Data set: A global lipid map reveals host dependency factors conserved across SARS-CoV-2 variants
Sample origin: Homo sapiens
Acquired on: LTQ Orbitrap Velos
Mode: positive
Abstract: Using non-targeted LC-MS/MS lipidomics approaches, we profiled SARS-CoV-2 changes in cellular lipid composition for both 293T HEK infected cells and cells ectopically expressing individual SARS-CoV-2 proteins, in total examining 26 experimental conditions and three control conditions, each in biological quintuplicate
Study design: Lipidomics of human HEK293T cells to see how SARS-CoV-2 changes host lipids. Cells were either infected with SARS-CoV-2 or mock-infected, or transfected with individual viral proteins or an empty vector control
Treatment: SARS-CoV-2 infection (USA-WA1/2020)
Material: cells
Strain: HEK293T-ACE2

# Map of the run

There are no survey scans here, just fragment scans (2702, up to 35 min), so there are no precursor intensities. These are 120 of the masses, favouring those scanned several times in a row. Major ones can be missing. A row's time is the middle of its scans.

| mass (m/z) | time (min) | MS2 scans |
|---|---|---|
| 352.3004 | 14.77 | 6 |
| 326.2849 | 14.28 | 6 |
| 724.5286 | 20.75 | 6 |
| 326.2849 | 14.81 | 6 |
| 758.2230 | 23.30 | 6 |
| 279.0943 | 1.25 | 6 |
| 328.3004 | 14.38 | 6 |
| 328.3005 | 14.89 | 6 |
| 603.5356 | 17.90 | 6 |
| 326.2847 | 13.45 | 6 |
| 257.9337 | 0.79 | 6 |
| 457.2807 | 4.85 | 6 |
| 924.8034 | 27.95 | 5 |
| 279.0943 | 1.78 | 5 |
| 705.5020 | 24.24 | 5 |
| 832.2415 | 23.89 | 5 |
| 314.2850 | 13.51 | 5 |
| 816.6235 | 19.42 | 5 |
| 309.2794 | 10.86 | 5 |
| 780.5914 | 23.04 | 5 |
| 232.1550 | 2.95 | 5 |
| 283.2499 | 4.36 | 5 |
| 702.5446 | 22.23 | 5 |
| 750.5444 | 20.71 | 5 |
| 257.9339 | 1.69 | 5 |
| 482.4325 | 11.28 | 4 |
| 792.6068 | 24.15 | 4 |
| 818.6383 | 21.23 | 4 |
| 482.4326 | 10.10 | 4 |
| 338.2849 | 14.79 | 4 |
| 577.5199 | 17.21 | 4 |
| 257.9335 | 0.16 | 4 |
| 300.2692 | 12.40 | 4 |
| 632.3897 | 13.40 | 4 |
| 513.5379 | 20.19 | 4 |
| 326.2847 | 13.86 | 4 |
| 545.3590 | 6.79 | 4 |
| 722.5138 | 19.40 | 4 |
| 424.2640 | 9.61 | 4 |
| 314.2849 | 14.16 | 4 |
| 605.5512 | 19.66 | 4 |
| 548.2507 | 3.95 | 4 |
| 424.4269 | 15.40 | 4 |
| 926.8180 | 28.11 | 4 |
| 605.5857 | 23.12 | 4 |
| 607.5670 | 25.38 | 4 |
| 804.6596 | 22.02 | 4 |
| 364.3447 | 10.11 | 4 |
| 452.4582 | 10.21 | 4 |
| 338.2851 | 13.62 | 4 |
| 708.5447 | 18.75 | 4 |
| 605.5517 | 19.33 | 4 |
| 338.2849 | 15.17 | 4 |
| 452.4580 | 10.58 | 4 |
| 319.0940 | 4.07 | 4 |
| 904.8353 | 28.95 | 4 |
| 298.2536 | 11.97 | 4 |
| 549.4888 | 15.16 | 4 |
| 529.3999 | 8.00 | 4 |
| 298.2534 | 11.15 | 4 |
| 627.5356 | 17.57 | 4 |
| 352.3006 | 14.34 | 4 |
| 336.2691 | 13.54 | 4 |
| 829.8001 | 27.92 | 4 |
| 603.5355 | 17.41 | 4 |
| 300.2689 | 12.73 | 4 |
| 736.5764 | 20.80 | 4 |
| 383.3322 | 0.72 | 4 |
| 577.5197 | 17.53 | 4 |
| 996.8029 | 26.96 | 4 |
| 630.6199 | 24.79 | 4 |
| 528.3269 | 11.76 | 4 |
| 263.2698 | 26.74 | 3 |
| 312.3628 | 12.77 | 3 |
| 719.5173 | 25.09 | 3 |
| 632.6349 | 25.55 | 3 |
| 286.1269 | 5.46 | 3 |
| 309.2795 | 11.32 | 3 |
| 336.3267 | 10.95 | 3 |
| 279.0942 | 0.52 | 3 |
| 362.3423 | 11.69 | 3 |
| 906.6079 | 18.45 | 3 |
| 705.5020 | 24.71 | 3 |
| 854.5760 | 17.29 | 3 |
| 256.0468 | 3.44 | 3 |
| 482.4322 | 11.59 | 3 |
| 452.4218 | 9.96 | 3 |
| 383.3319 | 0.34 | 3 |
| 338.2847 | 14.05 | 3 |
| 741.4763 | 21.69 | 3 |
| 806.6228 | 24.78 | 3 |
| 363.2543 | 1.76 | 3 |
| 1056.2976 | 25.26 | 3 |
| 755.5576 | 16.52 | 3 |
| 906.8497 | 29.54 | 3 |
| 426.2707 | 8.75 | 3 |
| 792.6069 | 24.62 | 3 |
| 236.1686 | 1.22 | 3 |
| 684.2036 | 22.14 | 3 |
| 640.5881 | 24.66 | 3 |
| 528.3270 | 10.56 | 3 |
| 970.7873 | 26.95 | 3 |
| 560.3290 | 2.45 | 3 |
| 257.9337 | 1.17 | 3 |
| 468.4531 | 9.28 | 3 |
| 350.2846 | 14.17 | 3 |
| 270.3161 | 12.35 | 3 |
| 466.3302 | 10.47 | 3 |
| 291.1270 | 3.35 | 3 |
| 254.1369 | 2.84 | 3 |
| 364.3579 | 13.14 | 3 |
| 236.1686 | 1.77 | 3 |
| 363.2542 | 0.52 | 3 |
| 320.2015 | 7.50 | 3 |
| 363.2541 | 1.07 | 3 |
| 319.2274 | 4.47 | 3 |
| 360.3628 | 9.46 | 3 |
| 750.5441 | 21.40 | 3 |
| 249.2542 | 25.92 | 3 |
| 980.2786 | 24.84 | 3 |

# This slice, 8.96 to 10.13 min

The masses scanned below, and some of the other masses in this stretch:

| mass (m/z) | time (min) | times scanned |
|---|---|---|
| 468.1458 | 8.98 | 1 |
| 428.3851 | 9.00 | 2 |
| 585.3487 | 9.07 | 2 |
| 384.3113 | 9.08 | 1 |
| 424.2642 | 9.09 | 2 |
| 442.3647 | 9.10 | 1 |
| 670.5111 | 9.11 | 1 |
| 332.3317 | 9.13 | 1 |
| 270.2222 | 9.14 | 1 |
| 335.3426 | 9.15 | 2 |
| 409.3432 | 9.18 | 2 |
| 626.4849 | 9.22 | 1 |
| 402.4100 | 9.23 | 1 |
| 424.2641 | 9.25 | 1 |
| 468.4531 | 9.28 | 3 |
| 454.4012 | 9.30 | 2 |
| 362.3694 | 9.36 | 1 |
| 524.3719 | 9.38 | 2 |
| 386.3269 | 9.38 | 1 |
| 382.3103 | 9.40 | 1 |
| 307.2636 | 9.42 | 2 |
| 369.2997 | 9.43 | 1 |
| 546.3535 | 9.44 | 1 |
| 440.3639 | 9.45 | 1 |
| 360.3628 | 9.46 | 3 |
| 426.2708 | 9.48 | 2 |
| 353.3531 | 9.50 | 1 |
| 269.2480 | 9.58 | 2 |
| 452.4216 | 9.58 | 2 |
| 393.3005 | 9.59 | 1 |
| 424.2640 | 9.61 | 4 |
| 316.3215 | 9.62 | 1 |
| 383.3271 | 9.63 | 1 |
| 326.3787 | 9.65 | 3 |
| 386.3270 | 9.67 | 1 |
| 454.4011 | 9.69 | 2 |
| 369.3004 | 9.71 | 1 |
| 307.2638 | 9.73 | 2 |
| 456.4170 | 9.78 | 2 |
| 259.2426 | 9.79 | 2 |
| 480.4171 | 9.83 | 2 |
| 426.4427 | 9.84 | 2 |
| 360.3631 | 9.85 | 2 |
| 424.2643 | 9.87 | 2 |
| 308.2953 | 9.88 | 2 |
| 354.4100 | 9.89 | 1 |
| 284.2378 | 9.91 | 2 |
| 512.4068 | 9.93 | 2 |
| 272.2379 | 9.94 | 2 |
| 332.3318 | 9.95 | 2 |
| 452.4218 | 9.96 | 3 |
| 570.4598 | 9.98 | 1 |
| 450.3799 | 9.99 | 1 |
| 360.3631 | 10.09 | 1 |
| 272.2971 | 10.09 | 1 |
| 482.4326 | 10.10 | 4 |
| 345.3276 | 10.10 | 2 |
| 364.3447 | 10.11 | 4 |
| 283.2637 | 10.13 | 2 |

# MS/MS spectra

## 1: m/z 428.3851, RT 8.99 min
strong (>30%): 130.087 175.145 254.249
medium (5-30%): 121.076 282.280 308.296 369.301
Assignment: Tentative formulas, best first: C24H50N3O3+, score 0.84. Top candidate: [M+H]+ of C24H49N3O3. Assuming C24H50N3O3+: peaks explained: 308.296 C20H38NO+, 282.280 C18H36NO+, 254.249 C16H32NO+, 175.145 C8H19N2O2+, 130.087 C6H12NO2+, 121.076 C7H9N2+. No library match.

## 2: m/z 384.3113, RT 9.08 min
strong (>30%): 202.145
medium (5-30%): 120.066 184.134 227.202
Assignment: Ion formula C22H42NO4+; adduct and structure open.
Assigned peaks: 120.066: C4H10NO3+ | 184.134: C10H18NO2+ | 202.145: C10H20NO3+ | 227.202: C14H27O2+

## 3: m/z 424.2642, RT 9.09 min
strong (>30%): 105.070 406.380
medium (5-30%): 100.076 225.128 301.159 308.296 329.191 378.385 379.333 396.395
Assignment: Fragments with one fitting formula: 105.070 C8H9+, 100.076 C5H10NO+. No formula scored well. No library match.

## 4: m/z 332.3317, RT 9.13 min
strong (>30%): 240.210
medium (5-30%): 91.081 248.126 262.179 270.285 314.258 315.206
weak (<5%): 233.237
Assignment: Best ion formula, uncertain: C23H42N+. Some main peaks are unassigned, so the spectrum may be mixed.

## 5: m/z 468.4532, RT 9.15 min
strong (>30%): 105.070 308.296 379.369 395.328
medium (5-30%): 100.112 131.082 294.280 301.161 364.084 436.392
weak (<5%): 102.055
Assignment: Fragments with one fitting formula: 131.082 C5H11N2O2+, 105.070 C8H9+, 100.112 C6H14N+. No formula scored well. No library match.

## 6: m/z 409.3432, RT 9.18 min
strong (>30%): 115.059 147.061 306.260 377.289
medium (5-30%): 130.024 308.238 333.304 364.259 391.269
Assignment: Ion formula C24H45N2O3+; adduct and structure open. This scan alone may not settle the call. Some main peaks are unassigned, so the spectrum may be mixed.

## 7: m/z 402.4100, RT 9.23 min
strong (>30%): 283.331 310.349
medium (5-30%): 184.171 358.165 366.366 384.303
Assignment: Ion formula C28H52N+; adduct and structure open.

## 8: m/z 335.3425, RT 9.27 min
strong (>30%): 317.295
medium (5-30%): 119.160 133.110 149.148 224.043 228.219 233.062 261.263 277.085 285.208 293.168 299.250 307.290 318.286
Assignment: Best ion formula, uncertain: C22H43N2+. Some main peaks are unassigned, so the spectrum may be mixed.

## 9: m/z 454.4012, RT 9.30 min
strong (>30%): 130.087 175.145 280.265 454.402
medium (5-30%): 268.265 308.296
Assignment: Best ion formula, uncertain: C26H52N3O3+.
Assigned peaks: 130.087: C6H12NO2+ | 175.145: C8H19N2O2+ | 268.265: C17H34NO+ | 280.265: C18H34NO+ | 308.296: C20H38NO+ | 454.402: C26H52N3O3+ (precursor)

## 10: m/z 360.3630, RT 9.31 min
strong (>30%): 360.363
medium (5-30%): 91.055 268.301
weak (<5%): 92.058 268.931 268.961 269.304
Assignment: [M]+ of C25H46N: Cetalkonium, CCCCCCCCCCCCCCCC[N+](C)(C)Cc1ccccc1, or an isomer much like it.
Assigned peaks: 91.055: C7H7+ | 268.301: C18H38N+ loss of C7H8 | 360.363: C25H46N+ (precursor)

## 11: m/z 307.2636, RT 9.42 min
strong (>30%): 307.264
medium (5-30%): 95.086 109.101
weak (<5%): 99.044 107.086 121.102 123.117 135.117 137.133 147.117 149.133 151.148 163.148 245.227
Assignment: Ion formula C20H35O2+; adduct and structure open.
Assigned peaks: 95.086: C7H11+ | 99.044: C5H7O2+ | 107.086: C8H11+ | 109.101: C8H13+ | 121.102: C9H13+ | 123.117: C9H15+ | 135.117: C10H15+ | 137.133: C10H17+ | 147.117: C11H15+ | 149.133: C11H17+ | 151.148: C11H19+ | 163.148: C12H19+ | 245.227: C18H29+ loss of C2H6O2 | 307.264: C20H35O2+ (precursor)

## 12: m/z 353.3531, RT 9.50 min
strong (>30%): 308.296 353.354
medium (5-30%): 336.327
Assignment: Ion C22H45N2O+, likely [M+H]+ of C22H44N2O; structure open.
Assigned peaks: 308.296: C20H38NO+ loss of C2H7N | 336.327: C22H42NO+ loss of NH3 | 353.354: C22H45N2O+ (precursor)
Candidates for C22H44N2O [M+H]+, with the chance of each: N-[2-(dimethylamino)ethyl]octadec-9-enamide, CCCCCCCCC=CCCCCCCCC(=O)NCCN(C)C 10% | not listed 90%

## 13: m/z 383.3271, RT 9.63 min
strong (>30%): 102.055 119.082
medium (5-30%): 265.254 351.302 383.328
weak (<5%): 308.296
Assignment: Level 3: related to FA 18:1 amide of threonine, with +HN -O (-0.9840 Da). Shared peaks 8, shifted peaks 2. Ion C22H43N2O3+, neutral C22H42N2O3. Most simply O replaced by NH (such as acid to amide), position undetermined. The formula is firmer than the structure.
Assigned peaks: 102.055: C4H8NO2+ | 119.082: C4H11N2O2+ | 265.254: C18H33O+ | 383.328: C22H43N2O3+ (precursor)

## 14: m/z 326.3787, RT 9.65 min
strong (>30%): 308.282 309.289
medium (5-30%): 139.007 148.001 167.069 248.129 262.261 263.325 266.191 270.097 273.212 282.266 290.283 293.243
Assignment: Best ion formula, uncertain: C22H48N+. Some main peaks are unassigned, so the spectrum may be mixed.

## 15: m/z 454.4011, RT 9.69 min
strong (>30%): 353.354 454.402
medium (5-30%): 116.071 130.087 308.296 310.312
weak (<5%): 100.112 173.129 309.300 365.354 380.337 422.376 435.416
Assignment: Best ion formula, uncertain: C26H52N3O3+.
Assigned peaks: 100.112: C6H14N+ | 116.071: C5H10NO2+ | 130.087: C6H12NO2+ | 173.129: C8H17N2O2+ | 308.296: C20H38NO+ | 310.312: C20H40NO+ | 353.354: C22H45N2O+ | 365.354: C23H45N2O+ loss of C3H7NO2 | 422.376: C25H48N3O2+ loss of CH4O | 454.402: C26H52N3O3+ (precursor)

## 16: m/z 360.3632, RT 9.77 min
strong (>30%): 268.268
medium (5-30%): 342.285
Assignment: Best ion formula, uncertain: C25H46N+. Some main peaks are unassigned, so the spectrum may be mixed.

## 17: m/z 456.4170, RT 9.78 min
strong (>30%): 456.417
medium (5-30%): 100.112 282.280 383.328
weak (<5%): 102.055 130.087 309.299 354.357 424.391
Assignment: Precursor loses CH4O to 424.391. Tentative formulas, best first: C26H54N3O3+, score 0.60. Top candidate: [M+H]+ of C26H53N3O3. Assuming C26H54N3O3+: peaks explained: 424.391 C25H50N3O2+, 383.328 C22H43N2O3+, 282.280 C18H36NO+, 130.087 C6H12NO2+, 102.055 C4H8NO2+, 100.112 C6H14N+. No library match.

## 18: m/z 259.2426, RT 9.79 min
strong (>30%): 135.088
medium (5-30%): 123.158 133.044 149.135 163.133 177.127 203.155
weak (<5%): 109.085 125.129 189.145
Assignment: Ion formula C19H31+; adduct and structure open. This scan alone may not settle the call. Some main peaks are unassigned, so the spectrum may be mixed.

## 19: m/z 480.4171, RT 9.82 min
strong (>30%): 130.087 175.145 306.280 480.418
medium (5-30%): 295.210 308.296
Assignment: Tentative formulas, best first: C28H54N3O3+, score 0.76. Top candidate: [M+H]+ of C28H53N3O3. Assuming C28H54N3O3+: peaks explained: 308.296 C20H38NO+, 306.280 C20H36NO+, 175.145 C8H19N2O2+, 130.087 C6H12NO2+. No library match.

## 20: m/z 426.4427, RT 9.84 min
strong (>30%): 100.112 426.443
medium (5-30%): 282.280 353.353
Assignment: Ion C26H56N3O+, likely [M+H]+ of C26H55N3O; structure open.
Assigned peaks: 100.112: C6H14N+ | 282.280: C18H36NO+ | 353.353: C22H45N2O+ loss of C4H11N | 426.443: C26H56N3O+ (precursor)
Candidates for C26H55N3O [M+H]+, with the chance of each: CCCCCCCCCCCCCCCC(=O)NCCN(CC)CCN(CC)CC (in silico) 13% | not listed 87%

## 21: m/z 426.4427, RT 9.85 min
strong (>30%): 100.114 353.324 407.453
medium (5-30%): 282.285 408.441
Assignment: Ion formula C26H56N3O+; adduct and structure open. This scan alone may not settle the call. Some main peaks are unassigned, so the spectrum may be mixed.

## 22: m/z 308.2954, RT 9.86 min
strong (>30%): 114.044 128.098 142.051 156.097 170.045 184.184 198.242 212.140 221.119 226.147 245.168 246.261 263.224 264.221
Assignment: Best ion formula, uncertain: C20H38NO+. Some main peaks are unassigned, so the spectrum may be mixed.

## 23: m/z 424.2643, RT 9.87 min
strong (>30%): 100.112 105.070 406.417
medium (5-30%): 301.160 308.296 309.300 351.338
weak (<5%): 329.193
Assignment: Ion formula C30H34NO+; adduct and structure open. This scan alone may not settle the call.
Assigned peaks: 105.070: C8H9+ | 301.160: C22H21O+

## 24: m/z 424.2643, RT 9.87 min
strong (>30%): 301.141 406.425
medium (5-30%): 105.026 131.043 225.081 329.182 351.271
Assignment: Ion formula C30H34NO+; adduct and structure open. This scan alone may not settle the call. Some main peaks are unassigned, so the spectrum may be mixed.

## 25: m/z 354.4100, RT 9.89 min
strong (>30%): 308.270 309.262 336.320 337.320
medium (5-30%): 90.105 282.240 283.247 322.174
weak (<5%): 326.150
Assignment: Best ion formula, uncertain: C24H52N+. This scan alone may not settle the call.

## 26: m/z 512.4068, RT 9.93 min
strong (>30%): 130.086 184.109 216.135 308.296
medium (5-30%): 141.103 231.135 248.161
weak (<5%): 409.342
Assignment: Best ion formula, uncertain: C28H54N3O5+.
Assigned peaks: 130.086: C6H12NO2+ | 141.103: C7H13N2O+ | 184.109: C8H14N3O2+ | 216.135: C9H18N3O3+ | 231.135: C10H19N2O4+ | 248.161: C10H22N3O4+ | 308.296: C20H38NO+ | 409.342: C24H45N2O3+

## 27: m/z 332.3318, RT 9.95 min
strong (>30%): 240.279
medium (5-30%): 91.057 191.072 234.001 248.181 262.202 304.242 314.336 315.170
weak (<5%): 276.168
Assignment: Ion formula C23H42N+; adduct and structure open. This scan alone may not settle the call.

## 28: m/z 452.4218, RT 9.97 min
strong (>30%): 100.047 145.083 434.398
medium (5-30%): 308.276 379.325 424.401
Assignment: Ion formula C27H54N3O2+; adduct and structure open. This scan alone may not settle the call. Some main peaks are unassigned, so the spectrum may be mixed.

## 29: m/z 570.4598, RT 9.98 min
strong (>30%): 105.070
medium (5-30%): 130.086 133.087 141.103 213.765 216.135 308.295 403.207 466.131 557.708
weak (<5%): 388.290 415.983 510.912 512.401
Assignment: Fragments with one fitting formula: 141.103 C7H13N2O+, 133.087 C6H13O3+, 130.086 C6H12NO2+, 105.070 C8H9+. No formula scored well. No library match.

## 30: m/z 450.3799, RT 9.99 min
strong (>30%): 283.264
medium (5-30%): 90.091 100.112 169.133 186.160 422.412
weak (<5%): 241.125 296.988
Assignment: Best ion formula, uncertain: C24H52NO6+. This scan alone may not settle the call. Some main peaks are unassigned, so the spectrum may be mixed.

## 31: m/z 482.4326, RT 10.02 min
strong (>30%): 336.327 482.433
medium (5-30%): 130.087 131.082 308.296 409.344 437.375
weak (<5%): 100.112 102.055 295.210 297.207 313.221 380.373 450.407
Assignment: Precursor loses C2H7N to 437.375. Fragments with one fitting formula: 131.082 C5H11N2O2+, 130.087 C6H12NO2+, 102.055 C4H8NO2+, 100.112 C6H14N+. Tentative formulas, best first: C28H56N3O3+, score 0.24. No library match.

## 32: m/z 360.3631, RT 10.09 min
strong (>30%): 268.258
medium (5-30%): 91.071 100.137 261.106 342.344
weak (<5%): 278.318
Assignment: Best ion formula, uncertain: C25H46N+. This scan alone may not settle the call. Some main peaks are unassigned, so the spectrum may be mixed.

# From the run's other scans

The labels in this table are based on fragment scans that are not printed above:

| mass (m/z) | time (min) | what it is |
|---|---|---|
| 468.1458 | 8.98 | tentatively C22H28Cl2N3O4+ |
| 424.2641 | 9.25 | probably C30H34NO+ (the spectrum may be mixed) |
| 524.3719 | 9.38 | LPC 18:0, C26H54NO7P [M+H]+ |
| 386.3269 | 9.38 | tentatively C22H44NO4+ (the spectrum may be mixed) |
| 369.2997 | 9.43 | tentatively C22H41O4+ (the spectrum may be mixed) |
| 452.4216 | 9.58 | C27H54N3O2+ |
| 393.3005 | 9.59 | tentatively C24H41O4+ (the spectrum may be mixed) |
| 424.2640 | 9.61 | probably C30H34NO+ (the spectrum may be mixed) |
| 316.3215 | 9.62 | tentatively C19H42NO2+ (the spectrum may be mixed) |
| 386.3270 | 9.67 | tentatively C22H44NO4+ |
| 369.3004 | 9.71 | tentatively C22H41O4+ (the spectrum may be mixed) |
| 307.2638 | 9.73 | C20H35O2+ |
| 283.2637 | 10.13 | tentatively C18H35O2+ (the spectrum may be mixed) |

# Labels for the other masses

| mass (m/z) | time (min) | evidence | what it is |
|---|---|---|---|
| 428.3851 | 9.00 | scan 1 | unassigned |
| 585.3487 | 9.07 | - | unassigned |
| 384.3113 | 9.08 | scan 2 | C22H42NO4+ |
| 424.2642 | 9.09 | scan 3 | unassigned |
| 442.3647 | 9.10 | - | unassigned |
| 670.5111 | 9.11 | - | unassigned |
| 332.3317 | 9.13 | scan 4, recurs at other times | tentatively C23H42N+ (the spectrum may be mixed) (perhaps background, or a peak's tail) |
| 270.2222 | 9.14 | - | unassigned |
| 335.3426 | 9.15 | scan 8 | tentatively C22H43N2+ (the spectrum may be mixed) |
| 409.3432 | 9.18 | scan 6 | probably C24H45N2O3+ (the spectrum may be mixed) |
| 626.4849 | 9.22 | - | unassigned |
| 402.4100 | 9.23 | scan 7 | probably C28H52N+ |
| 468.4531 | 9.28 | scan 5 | unassigned |
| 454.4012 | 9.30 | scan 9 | tentatively C26H52N3O3+ |
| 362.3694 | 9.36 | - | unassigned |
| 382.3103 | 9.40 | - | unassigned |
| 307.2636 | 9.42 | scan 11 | C20H35O2+ |
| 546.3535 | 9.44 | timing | probably [M+Na]+ of the molecule that gives 524.3719 (LPC 18:0) |
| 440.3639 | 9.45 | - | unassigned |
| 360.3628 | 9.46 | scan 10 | Cetalkonium or an isomer, C25H46N [M]+, usually a lab contaminant |
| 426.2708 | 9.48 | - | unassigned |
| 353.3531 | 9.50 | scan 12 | probably C22H44N2O [M+H]+ |
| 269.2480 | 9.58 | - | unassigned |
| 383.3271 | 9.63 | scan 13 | C22H43N2O3+ |
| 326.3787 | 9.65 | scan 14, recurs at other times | tentatively C22H48N+ (the spectrum may be mixed) (perhaps background, or a peak's tail) |
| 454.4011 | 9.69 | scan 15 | tentatively C26H52N3O3+ |
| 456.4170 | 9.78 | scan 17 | unassigned |
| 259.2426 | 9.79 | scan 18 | probably C19H31+ (the spectrum may be mixed) |
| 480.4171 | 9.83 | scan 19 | unassigned |
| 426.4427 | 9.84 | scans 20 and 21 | probably C26H55N3O [M+H]+ |
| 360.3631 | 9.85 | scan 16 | tentatively C25H46N+ (the spectrum may be mixed) |
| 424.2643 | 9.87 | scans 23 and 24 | probably C30H34NO+ |
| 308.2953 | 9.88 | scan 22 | tentatively C20H38NO+ (the spectrum may be mixed) |
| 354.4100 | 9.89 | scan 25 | tentatively C24H52N+ |
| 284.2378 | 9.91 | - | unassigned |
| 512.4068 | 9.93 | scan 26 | tentatively C28H54N3O5+ |
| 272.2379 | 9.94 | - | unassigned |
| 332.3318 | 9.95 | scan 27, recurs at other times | probably C23H42N+ (perhaps background, or a peak's tail) |
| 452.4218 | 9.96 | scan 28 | probably C27H54N3O2+ (the spectrum may be mixed) |
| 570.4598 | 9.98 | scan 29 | unassigned |
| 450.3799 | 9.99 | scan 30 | tentatively C24H52NO6+ (the spectrum may be mixed) |
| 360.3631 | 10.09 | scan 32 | tentatively C25H46N+ (the spectrum may be mixed) |
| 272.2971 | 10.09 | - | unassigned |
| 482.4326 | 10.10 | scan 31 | unassigned |
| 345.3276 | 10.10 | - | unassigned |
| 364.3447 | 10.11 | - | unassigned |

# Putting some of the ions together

- At 9.38 min, 2 masses probably come from one molecule, LPC 18:0 (C26H54NO7P): 524.3719 [M+H]+ and 546.3535 [M+Na]+.